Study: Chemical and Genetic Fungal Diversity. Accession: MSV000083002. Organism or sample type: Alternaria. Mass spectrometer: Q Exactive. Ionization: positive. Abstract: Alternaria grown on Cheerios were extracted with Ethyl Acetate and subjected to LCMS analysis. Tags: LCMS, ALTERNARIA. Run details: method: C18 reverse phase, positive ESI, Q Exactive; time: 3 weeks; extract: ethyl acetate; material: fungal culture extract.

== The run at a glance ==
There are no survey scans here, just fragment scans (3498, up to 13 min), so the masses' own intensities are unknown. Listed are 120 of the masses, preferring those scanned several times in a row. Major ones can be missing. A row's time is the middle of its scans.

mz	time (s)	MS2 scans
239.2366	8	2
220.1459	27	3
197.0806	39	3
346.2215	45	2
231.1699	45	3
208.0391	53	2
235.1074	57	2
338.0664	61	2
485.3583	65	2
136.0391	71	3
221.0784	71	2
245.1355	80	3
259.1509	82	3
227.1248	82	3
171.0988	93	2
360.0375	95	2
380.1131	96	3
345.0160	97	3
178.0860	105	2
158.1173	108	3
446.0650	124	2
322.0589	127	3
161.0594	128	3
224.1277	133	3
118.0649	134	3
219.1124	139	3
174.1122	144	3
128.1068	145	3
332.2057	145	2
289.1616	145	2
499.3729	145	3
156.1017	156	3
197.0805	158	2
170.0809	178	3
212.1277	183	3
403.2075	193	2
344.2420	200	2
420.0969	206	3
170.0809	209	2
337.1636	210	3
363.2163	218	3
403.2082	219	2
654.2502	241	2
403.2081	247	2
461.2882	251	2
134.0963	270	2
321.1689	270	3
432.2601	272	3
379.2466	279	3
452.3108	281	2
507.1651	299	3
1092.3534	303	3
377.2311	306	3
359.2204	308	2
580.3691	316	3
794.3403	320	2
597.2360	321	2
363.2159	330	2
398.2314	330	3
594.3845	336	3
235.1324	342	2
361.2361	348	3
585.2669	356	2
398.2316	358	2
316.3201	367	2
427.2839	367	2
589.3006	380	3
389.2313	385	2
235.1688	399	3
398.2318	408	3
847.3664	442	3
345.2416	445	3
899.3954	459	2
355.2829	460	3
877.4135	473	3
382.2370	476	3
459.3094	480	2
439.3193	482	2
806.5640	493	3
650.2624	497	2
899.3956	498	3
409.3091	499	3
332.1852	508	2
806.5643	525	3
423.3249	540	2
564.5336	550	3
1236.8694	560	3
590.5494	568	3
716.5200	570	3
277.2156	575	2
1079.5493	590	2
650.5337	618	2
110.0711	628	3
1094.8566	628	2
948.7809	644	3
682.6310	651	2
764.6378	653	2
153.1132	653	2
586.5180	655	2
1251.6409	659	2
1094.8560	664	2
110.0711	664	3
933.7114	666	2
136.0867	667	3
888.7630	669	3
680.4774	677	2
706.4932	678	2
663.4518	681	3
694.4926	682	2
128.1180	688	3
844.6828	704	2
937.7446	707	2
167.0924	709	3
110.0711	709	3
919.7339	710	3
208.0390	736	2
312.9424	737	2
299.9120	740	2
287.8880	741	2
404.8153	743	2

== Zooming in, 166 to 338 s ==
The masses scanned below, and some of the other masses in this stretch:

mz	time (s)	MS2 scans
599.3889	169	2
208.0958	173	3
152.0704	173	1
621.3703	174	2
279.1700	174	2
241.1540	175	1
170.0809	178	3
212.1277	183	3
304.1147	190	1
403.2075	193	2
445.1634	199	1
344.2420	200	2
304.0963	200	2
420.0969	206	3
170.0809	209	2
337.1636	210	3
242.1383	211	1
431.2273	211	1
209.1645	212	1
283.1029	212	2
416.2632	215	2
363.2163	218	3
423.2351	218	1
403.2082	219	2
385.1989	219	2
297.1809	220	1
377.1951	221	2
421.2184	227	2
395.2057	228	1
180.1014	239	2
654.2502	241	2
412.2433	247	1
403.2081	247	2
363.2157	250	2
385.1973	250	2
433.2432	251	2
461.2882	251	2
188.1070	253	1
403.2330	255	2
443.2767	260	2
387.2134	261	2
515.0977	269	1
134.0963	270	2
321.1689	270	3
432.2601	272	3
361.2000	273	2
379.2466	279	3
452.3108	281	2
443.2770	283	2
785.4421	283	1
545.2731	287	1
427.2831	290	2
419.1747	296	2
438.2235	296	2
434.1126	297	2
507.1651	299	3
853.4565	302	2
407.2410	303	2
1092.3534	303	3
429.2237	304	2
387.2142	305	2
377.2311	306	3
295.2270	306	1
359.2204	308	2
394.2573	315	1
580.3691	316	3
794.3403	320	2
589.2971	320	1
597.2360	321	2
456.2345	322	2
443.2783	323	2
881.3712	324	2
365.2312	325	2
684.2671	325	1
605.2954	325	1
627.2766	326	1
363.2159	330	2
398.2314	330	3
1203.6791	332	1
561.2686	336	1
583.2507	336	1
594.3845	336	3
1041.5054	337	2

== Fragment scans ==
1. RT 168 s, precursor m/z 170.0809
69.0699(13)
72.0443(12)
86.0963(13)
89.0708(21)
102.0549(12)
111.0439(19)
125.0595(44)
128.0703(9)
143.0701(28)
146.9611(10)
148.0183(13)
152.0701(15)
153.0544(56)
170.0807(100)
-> Ion formula C8H12NO3+; adduct and structure open.
Peak assignments:
  170.0807 C8H12NO3+ precursor
  153.0544 C8H9O3+ loss of NH3
  152.0701 C8H10NO2+ loss of H2O
  143.0701 C7H11O3+ loss of HCN
  128.0703 C6H10NO2+ loss of C2H2O
  125.0595 C7H9O2+ loss of CH3NO
  111.0439 C6H7O2+ loss of C2H5NO
  102.0549 C4H8NO2+ loss of C4H4O
  86.0963 C5H12N+ loss of C3O3
  72.0443 C3H6NO+ loss of C5H6O2
  69.0699 C5H9+

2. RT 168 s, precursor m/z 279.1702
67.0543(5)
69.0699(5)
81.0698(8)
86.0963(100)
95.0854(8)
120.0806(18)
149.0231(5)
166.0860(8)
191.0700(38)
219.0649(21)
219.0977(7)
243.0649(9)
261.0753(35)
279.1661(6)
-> Ion C15H23N2O3+, likely [M+H]+ of C15H22N2O3; structure open. Class: Carboxylic acids and derivatives.
Peak assignments:
  191.0700 C11H11O3+ loss of C4H12N2
  166.0860 C9H12NO2+
  149.0231 C8H5O3+
  120.0806 C8H10N+
  95.0854 C7H11+
  86.0963 C5H12N+
  81.0698 C6H9+
  69.0699 C5H9+
  67.0543 C5H7+

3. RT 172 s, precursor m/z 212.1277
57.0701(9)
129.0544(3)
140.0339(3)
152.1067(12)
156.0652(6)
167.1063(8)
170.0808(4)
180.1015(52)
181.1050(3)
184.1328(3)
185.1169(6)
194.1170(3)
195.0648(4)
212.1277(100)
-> Ion C11H18NO3+, likely [M+H]+ of C11H17NO3; structure open.
Peak assignments:
  212.1277 C11H18NO3+ precursor
  194.1170 C11H16NO2+ loss of H2O
  185.1169 C10H17O3+ loss of HCN
  184.1328 C10H18NO2+ loss of CO
  180.1015 C10H14NO2+ loss of CH4O
  170.0808 C8H12NO3+ loss of C3H6
  167.1063 C10H15O2+ loss of CH3NO
  156.0652 C7H10NO3+ loss of C4H8
  152.1067 C9H14NO+ loss of C2H4O2
  140.0339 C6H6NO3+ loss of C5H12
  129.0544 C6H9O3+ loss of C5H9N
  57.0701 C4H9+

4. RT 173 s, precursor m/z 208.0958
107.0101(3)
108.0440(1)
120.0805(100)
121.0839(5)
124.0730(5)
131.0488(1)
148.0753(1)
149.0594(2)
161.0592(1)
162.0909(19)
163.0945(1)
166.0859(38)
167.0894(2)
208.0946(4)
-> C11H13NO3, seen as [M+H]+. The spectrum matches N-acetylphenylalanine, CC(=O)NC(Cc1ccccc1)C(=O)O (MSI level 2).
Peak assignments:
  208.0946 C11H14NO3+ precursor
  166.0859 C9H12NO2+ loss of C2H2O
  162.0909 C10H12NO+ loss of CH2O2
  149.0594 C9H9O2+ (piece *C(Cc1ccccc1)C(=O)O)
  131.0488 C9H7O+ loss of C2H7NO2
  120.0805 C8H10N+ phenylalanine immonium

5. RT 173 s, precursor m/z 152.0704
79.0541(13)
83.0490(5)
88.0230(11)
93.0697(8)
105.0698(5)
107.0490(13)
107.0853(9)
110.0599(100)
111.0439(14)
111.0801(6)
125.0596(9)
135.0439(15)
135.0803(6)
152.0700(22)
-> Ion formula C8H10NO2+; adduct and structure open.
Peak assignments:
  152.0700 C8H10NO2+ precursor
  135.0439 C8H7O2+ loss of NH3
  125.0596 C7H9O2+ loss of HCN
  111.0439 C6H7O2+ loss of C2H3N
  110.0599 C6H8NO+ loss of C2H2O
  107.0490 C7H7O+ loss of CH3NO
  93.0697 C7H9+ loss of CHNO2
  83.0490 C5H7O+ loss of C3H3NO
  79.0541 C6H7+ loss of C2H3NO2

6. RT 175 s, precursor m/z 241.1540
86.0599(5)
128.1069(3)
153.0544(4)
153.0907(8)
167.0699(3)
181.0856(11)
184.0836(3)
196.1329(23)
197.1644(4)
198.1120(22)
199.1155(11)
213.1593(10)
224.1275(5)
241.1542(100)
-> Ion C12H21N2O3+, likely [M+H]+ of C12H20N2O3; structure open. Class: Carboxylic acids and derivatives.
Peak assignments:
  241.1542 C12H21N2O3+ precursor
  224.1275 C12H18NO3+ loss of NH3
  213.1593 C11H21N2O2+ loss of CO
  198.1120 C10H16NO3+ loss of C2H5N
  197.1644 C11H21N2O+ loss of CO2
  196.1329 C11H18NO2+ loss of CH3NO
  184.0836 C8H12N2O3+•
  181.0856 C10H13O3+ loss of C2H8N2
  167.0699 C9H11O3+ loss of C3H10N2
  153.0907 C9H13O2+ loss of C3H8N2O
  153.0544 C8H9O3+ loss of C4H12N2
  128.1069 C7H14NO+
  86.0599 C4H8NO+

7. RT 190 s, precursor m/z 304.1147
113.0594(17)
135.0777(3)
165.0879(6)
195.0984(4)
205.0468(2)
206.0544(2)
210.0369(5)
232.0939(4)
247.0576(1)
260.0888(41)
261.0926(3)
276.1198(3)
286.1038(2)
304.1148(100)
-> Ion C14H19NNaO5+, likely [M+Na]+ of C14H19NO5; structure open.
Peak assignments:
  304.1148 C14H19NNaO5+ precursor
  286.1038 C14H17NNaO4+ loss of H2O
  276.1198 C13H19NNaO4+ loss of CO
  260.0888 C12H15NNaO4+ loss of C2H4O
  232.0939 C11H15NNaO3+ loss of C3H4O2
  210.0369 C7H9NNaO5+ loss of C7H10
  205.0468 C9H10NaO4+ loss of C5H9NO
  195.0984 C9H16NaO3+
  165.0879 C8H14NaO2+
  135.0777 C7H12NaO+
  113.0594 C6H9O2+

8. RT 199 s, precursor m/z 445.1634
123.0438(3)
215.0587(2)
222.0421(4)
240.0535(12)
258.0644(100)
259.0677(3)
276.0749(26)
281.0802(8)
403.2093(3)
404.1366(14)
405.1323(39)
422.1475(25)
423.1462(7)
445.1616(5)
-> Formula candidates: C19H29N2O8S+, score 0.13. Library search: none.

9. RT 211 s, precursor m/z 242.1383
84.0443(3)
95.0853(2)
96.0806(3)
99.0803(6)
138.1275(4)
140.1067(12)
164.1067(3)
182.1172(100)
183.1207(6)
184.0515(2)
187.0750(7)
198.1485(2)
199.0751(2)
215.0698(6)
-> Ion C12H20NO4+, likely [M+H]+ of C12H19NO4; structure open.
Peak assignments:
  182.1172 C10H16NO2+ loss of C2H4O2
  140.1067 C8H14NO+
  138.1275 C9H16N+
  99.0803 C6H11O+

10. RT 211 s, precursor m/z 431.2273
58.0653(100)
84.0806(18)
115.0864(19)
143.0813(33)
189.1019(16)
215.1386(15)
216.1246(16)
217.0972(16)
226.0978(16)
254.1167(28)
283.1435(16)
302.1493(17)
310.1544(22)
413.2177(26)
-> Ion C22H31N4O5+, likely [M+H]+ of C22H30N4O5; structure open. Class: Carboxylic acids and derivatives.
Peak assignments:
  413.2177 C22H29N4O4+ loss of H2O
  310.1544 C18H20N3O2+
  302.1493 C16H20N3O3+
  283.1435 C17H19N2O2+
  254.1167 C16H16NO2+
  226.0978 C13H12N3O+
  217.0972 C12H13N2O2+
  216.1246 C13H16N2O+•
  215.1386 C10H19N2O3+
  189.1019 C11H13N2O+
  143.0813 C6H11N2O2+
  115.0864 C5H11N2O+
  84.0806 C5H10N+
  58.0653 C3H8N+
Possible structures for C22H30N4O5 [M+H]+ (probability):
  0.13 CC1C(=O)NC(CC(C)(C)O)C(=O)N(C)C(=Cc2ccccc2)C(=O)NCC(=O)N1C (in silico)
  0.87 something else

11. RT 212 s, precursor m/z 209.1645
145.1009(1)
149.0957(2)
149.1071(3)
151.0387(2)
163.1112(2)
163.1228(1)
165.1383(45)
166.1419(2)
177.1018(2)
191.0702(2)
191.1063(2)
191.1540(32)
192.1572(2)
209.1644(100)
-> Ion formula C12H21N2O+; adduct and structure open.
Peak assignments:
  209.1644 C12H21N2O+ precursor
  191.1540 C12H19N2+ loss of H2O
  165.1383 C10H17N2+ loss of C2H4O
  149.1071 C9H13N2+ loss of C3H8O
  149.0957 C10H13O+ loss of C2H8N2

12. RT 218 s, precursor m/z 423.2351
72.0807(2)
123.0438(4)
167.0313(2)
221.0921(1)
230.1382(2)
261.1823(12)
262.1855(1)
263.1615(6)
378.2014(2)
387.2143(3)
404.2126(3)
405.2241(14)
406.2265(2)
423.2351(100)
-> Ion C21H36NaO7+, likely [M+Na]+ of C21H36O7; structure open.
Peak assignments:
  423.2351 C21H36NaO7+ precursor
  405.2241 C21H34NaO6+ loss of H2O
  378.2014 C19H31NaO6+•
  263.1615 C14H24NaO3+
  261.1823 C15H26NaO2+
  167.0313 C6H8NaO4+
  123.0438 C7H7O2+

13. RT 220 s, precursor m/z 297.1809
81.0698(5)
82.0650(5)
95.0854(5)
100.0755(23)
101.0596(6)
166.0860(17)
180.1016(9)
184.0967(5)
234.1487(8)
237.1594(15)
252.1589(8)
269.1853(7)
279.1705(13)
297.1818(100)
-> Ion C15H25N2O4+; neutral C15H24N2O4, RDBE 5; structure open.
Peak assignments:
  297.1818 C15H25N2O4+ precursor
  279.1705 C15H23N2O3+ loss of H2O
  269.1853 C14H25N2O3+ loss of CO
  252.1589 C14H22NO3+ loss of CH3NO
  237.1594 C13H21N2O2+ loss of C2H4O2
  234.1487 C14H20NO2+ loss of CH5NO2
  184.0967 C9H14NO3+
  180.1016 C10H14NO2+
  166.0860 C9H12NO2+
  101.0596 C5H9O2+
  100.0755 C5H10NO+
  95.0854 C7H11+
  82.0650 C5H8N+
  81.0698 C6H9+

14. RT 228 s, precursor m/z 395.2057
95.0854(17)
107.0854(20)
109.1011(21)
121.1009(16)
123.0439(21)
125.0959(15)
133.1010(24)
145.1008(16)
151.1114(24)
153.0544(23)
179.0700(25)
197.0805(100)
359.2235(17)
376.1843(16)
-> Ion C21H31O7+, likely [M+H]+ of C21H30O7; structure open.
Peak assignments:
  197.0805 C10H13O4+
  179.0700 C10H11O3+
  153.0544 C8H9O3+
  151.1114 C10H15O+
  145.1008 C11H13+
  133.1010 C10H13+
  125.0959 C8H13O+
  123.0439 C7H7O2+
  121.1009 C9H13+
  109.1011 C8H13+
  107.0854 C8H11+
  95.0854 C7H11+

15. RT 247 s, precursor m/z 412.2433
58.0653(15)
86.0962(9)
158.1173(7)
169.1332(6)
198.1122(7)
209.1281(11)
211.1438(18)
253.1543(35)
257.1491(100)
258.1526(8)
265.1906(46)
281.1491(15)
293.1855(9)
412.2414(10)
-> Ion C20H34N3O6+; neutral C20H33N3O6, RDBE 6; structure open.
Peak assignments:
  412.2414 C20H34N3O6+ precursor
  293.1855 C16H25N2O3+
  281.1491 C14H21N2O4+
  265.1906 C15H25N2O2+
  257.1491 C12H21N2O4+
  253.1543 C13H21N2O3+
  211.1438 C11H19N2O2+
  209.1281 C11H17N2O2+
  198.1122 C10H16NO3+
  169.1332 C9H17N2O+
  158.1173 C8H16NO2+
  86.0962 C5H12N+
  58.0653 C3H8N+

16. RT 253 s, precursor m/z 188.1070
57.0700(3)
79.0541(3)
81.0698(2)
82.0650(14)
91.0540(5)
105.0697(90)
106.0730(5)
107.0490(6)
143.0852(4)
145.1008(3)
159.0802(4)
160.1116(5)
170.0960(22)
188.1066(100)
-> Ion formula C12H14NO+; adduct and structure open.
Peak assignments:
  188.1066 C12H14NO+ precursor
  170.0960 C12H12N+ loss of H2O
  160.1116 C11H14N+ loss of CO
  159.0802 C11H11O+ loss of CH3N
  143.0852 C11H11+ loss of CH3NO
  107.0490 C7H7O+ loss of C5H7N
  105.0697 C8H9+ loss of C4H5NO
  91.0540 C7H7+ loss of C5H7NO
  82.0650 C5H8N+

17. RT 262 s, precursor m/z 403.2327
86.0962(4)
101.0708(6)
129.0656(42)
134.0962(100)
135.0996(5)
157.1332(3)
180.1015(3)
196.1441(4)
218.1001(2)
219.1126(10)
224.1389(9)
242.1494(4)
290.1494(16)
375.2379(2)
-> Ion C21H31N4O4+, likely [M+H]+ of C21H30N4O4; structure open.
Peak assignments:
  290.1494 C15H20N3O3+
  224.1389 C11H18N3O2+
  219.1126 C12H15N2O2+
  196.1441 C10H18N3O+
  134.0962 C9H12N+
  129.0656 C5H9N2O2+
  101.0708 C4H9N2O+
  86.0962 C5H12N+

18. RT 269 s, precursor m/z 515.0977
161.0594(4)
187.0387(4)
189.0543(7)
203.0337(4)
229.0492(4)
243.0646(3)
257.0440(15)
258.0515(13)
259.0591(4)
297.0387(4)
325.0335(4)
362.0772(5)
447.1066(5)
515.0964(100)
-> Ion formula C28H19O10+; adduct and structure open.
Peak assignments:
  515.0964 C28H19O10+ precursor
  362.0772 C21H14O6+•
  325.0335 C17H9O7+
  297.0387 C16H9O6+
  259.0591 C14H11O5+
  258.0515 C14H10O5+•
  257.0440 C14H9O5+
  243.0646 C14H11O4+
  229.0492 C13H9O4+
  203.0337 C11H7O4+
  189.0543 C11H9O3+
  187.0387 C11H7O3+
  161.0594 C10H9O2+

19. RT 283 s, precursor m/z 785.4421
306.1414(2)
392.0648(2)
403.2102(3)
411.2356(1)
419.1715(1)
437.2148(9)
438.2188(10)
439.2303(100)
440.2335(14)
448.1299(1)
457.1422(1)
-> Best ion formula, uncertain: C42H66NaO12+.

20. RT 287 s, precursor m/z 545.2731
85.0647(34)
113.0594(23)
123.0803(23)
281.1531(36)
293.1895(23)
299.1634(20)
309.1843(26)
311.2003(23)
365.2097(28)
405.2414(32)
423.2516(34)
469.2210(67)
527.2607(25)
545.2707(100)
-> Ion formula C30H41O9+; adduct and structure open.
Peak assignments:
  545.2707 C30H41O9+ precursor
  469.2210 C27H33O7+ loss of C3H8O2
  423.2516 C27H35O4+
  405.2414 C27H33O3+
  365.2097 C24H29O3+
  311.2003 C21H27O2+
  309.1843 C21H25O2+
  299.1634 C19H23O3+
  293.1895 C21H25O+
  281.1531 C19H21O2+
  123.0803 C8H11O+
  113.0594 C6H9O2+
  85.0647 C5H9O+

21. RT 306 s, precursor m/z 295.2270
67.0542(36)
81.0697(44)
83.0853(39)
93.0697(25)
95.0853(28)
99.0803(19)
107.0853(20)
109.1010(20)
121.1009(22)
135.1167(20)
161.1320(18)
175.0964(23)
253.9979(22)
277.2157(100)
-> Level 3: C18H30O3 | [M+H]+ | FA 18:3;O or isomer.
Peak assignments:
  277.2157 C18H29O2+ loss of H2O
  161.1320 C12H17+
  135.1167 C10H15+
  121.1009 C9H13+
  109.1010 C8H13+
  107.0853 C8H11+
  99.0803 C6H11O+
  95.0853 C7H11+
  93.0697 C7H9+
  83.0853 C6H11+
  81.0697 C6H9+
  67.0542 C5H7+

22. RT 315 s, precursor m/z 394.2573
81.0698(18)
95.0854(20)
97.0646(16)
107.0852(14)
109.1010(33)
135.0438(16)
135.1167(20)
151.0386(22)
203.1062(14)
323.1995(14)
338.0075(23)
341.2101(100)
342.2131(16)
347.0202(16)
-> Ion C22H36NO5+, likely [M+NH4]+ of C22H32O5; structure open.
Peak assignments:
  341.2101 C22H29O3+ loss of 2 H2O + NH3
  323.1995 C22H27O2+
  203.1062 C13H15O2+
  151.0386 C8H7O3+
  135.1167 C10H15+
  135.0438 C8H7O2+
  109.1010 C8H13+
  107.0852 C8H11+
  97.0646 C6H9O+
  95.0854 C7H11+
  81.0698 C6H9+

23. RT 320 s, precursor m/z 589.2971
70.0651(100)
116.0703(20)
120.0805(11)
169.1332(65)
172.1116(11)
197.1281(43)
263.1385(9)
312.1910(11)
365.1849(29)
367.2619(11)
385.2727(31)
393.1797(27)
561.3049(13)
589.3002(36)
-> Small ions: 172.1116 C12H14N+, 169.1332 C9H17N2O+, 120.0805 C8H10N+, 116.0703 C5H10NO2+, 70.0651 C4H8N+. Often a marker: 70.0651 (proline immonium); isomers are possible. No confident formula. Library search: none.

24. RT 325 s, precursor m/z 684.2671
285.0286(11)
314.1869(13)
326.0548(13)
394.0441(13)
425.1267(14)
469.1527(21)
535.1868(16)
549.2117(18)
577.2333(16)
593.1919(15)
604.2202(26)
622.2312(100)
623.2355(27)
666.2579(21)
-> Ion C33H39FN5O10+; neutral C33H38FN5O10, RDBE 17; structure open.
Peak assignments:
  666.2579 C33H37FN5O9+ loss of H2O
  604.2202 C31H31FN5O7+
  593.1919 C31H30FN2O9+ loss of C2H9N3O
  577.2333 C32H34FN2O7+
  425.1267 C23H20FNO6+•
  394.0441 C16H11FN2O9+•
  314.1869 C15H25FN3O3+

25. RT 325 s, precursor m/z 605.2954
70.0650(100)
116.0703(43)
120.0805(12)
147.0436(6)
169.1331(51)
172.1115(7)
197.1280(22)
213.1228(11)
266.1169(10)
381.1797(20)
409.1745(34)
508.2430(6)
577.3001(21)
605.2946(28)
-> Ion C33H41N4O7+, likely [M+H]+ of C33H40N4O7; structure open. Class: Peptidomimetics.
Peak assignments:
  605.2946 C33H41N4O7+ precursor
  577.3001 C32H41N4O6+ loss of CO
  508.2430 C28H34N3O6+ loss of C5H7NO
  409.1745 C23H25N2O5+
  381.1797 C22H25N2O4+
  266.1169 C17H16NO2+
  213.1228 C10H17N2O3+
  197.1280 C10H17N2O2+
  172.1115 C12H14N+
  169.1331 C9H17N2O+
  147.0436 C9H7O2+
  120.0805 C8H10N+
  116.0703 C5H10NO2+
  70.0650 C4H8N+

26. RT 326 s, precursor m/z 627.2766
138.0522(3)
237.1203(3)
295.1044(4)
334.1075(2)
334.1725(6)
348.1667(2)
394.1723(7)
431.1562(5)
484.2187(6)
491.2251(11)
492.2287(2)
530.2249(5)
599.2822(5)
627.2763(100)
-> Appears at about the same time as scan 25, and together they fit one molecule, C33H40N4O7, as [M+H]+ there and [M+Na]+ here. That would make the ion C33H40N4NaO7+.
Peak assignments:
  627.2763 C33H40N4NaO7+ precursor
  599.2822 C32H40N4NaO6+ loss of CO
  530.2249 C28H33N3NaO6+ loss of C5H7NO
  491.2251 C25H32N4NaO5+
  484.2187 C27H31N3NaO4+
  394.1723 C20H25N3NaO4+
  348.1667 C19H23N3NaO2+
  334.1725 C15H25N3NaO4+
  334.1075 C20H16NO4+
  295.1044 C15H16N2NaO3+
  237.1203 C10H18N2NaO3+
  138.0522 C5H9NNaO2+

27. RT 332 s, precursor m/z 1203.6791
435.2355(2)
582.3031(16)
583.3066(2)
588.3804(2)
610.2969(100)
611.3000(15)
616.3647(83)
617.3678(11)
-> Best ion formula, uncertain: C66H100NaO18+. This ion alone may not settle the call. Much of the strong signal is not assigned to this ion.

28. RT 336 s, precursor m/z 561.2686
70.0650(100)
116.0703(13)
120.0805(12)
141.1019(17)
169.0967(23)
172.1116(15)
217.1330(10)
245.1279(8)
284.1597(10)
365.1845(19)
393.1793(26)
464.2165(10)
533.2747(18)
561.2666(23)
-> Ion C31H37N4O6+, likely [M+H]+ of C31H36N4O6; structure open. Class: Peptidomimetics.
Peak assignments:
  561.2666 C31H37N4O6+ precursor
  533.2747 C30H37N4O5+ loss of CO
  464.2165 C26H30N3O5+ loss of C5H7NO
  393.1793 C23H25N2O4+
  365.1845 C22H25N2O3+
  284.1597 C13H22N3O4+
  245.1279 C14H17N2O2+
  217.1330 C13H17N2O+
  172.1116 C12H14N+
  169.0967 C8H13N2O2+
  141.1019 C7H13N2O+
  120.0805 C8H10N+
  116.0703 C5H10NO2+
  70.0650 C4H8N+
Possible structures for C31H36N4O6 [M+H]+ (probability):
  0.18 CC1NC(=O)C2CCCN2C(=O)C(Cc2ccccc2)NC(=O)C(Cc2ccccc2)OC(=O)C2CCCN2C1=O (in silico)
  0.82 something else

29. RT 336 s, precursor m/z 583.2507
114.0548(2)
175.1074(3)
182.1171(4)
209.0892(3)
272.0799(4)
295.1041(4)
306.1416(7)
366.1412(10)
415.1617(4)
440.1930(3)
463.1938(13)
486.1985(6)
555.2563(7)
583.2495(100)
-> Appears at about the same time as scan 28, and the two masses fit one molecule, C31H36N4O6, as [M+H]+ there and [M+Na]+ here. The ion is then C31H36N4NaO6+.
Peak assignments:
  583.2495 C31H36N4NaO6+ precursor
  555.2563 C30H36N4NaO5+ loss of CO
  486.1985 C26H29N3NaO5+ loss of C5H7NO
  463.1938 C23H28N4NaO5+
  440.1930 C25H27N3NaO3+
  366.1412 C18H21N3NaO4+
  306.1416 C13H21N3NaO4+
  209.0892 C8H14N2NaO3+
  182.1171 C10H16NO2+
  175.1074 C7H15N2O3+
  114.0548 C5H8NO2+

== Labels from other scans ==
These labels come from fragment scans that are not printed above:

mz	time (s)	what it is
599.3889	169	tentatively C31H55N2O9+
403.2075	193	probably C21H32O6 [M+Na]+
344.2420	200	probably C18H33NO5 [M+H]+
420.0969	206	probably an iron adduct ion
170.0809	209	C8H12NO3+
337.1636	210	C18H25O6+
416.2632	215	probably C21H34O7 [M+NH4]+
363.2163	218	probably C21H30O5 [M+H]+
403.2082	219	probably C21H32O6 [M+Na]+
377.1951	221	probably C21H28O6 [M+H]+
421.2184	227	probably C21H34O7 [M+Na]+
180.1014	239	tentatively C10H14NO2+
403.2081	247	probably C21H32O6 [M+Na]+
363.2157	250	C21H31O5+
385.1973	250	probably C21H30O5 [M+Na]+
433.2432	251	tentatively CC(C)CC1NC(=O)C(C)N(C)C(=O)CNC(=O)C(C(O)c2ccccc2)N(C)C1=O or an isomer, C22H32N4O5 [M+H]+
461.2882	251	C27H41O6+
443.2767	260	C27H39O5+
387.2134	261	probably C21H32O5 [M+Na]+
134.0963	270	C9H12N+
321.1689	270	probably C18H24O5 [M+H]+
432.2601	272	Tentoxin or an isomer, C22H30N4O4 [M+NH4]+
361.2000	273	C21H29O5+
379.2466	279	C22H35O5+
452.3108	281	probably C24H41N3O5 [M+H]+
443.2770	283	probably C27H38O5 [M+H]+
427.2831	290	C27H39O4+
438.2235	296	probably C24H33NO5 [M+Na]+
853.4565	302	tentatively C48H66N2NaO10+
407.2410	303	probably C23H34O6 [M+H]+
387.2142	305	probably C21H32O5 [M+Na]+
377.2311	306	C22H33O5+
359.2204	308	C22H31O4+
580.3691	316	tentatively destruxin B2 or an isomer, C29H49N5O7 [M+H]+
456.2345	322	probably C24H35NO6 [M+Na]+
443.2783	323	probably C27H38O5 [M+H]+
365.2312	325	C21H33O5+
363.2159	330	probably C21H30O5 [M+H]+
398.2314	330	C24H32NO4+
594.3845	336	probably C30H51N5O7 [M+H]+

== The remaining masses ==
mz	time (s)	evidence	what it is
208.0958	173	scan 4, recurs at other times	putatively N-acetylphenylalanine, C11H13NO3 [M+H]+ (perhaps background, or a peak's tail)
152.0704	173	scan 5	C8H10NO2+
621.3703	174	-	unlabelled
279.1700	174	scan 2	probably C15H22N2O3 [M+H]+
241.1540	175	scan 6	probably C12H20N2O3 [M+H]+
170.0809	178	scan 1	C8H12NO3+
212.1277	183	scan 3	probably C11H17NO3 [M+H]+
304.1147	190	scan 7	probably C14H19NO5 [M+Na]+
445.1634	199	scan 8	unlabelled
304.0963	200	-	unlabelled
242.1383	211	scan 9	probably C12H19NO4 [M+H]+
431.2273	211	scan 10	probably C22H30N4O5 [M+H]+
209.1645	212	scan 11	C12H21N2O+
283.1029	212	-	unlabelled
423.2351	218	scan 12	probably C21H36O7 [M+Na]+
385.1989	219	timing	probably [M+Na]+ of the molecule that gives 363.2163 (C21H30O5)
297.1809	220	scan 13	C15H25N2O4+
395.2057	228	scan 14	probably C21H30O7 [M+H]+
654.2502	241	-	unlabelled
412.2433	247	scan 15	C20H34N3O6+
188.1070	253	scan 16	C12H14NO+
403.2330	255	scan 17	probably C21H30N4O4 [M+H]+
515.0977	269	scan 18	C28H19O10+
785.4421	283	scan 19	tentatively C42H66NaO12+
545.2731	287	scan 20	C30H41O9+
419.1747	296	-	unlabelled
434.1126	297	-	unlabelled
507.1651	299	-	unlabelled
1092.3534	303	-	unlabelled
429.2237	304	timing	probably [M+Na]+ of the molecule that gives 407.2410 (C23H34O6)
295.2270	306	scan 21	tentatively FA 18:3;O or an isomer, C18H30O3 [M+H]+
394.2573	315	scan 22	probably C22H32O5 [M+NH4]+
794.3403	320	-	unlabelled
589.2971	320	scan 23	unlabelled
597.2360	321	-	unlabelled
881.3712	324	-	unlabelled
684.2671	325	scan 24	C33H39FN5O10+
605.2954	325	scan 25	probably C33H40N4O7 [M+H]+
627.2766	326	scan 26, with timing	probably [M+Na]+ of the molecule that gives 605.2954 (C33H40N4O7)
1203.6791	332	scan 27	tentatively C66H100NaO18+ (the spectrum may be mixed)
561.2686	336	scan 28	probably C31H36N4O6 [M+H]+
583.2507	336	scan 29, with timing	probably [M+Na]+ of the molecule that gives 561.2686 (C31H36N4O6)
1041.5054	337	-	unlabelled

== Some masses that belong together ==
- At 218 s, 2 masses probably come from one molecule, C21H30O5: 363.2163 [M+H]+ and 385.1989 [M+Na]+.
- At 303 s, 2 masses probably come from one molecule, C23H34O6: 407.2410 [M+H]+ and 429.2237 [M+Na]+.
- At 325 s, 2 masses probably come from one molecule, C33H40N4O7: 605.2954 [M+H]+ and 627.2766 [M+Na]+.
- At 336 s, 2 masses probably come from one molecule, C31H36N4O6: 561.2686 [M+H]+ and 583.2507 [M+Na]+.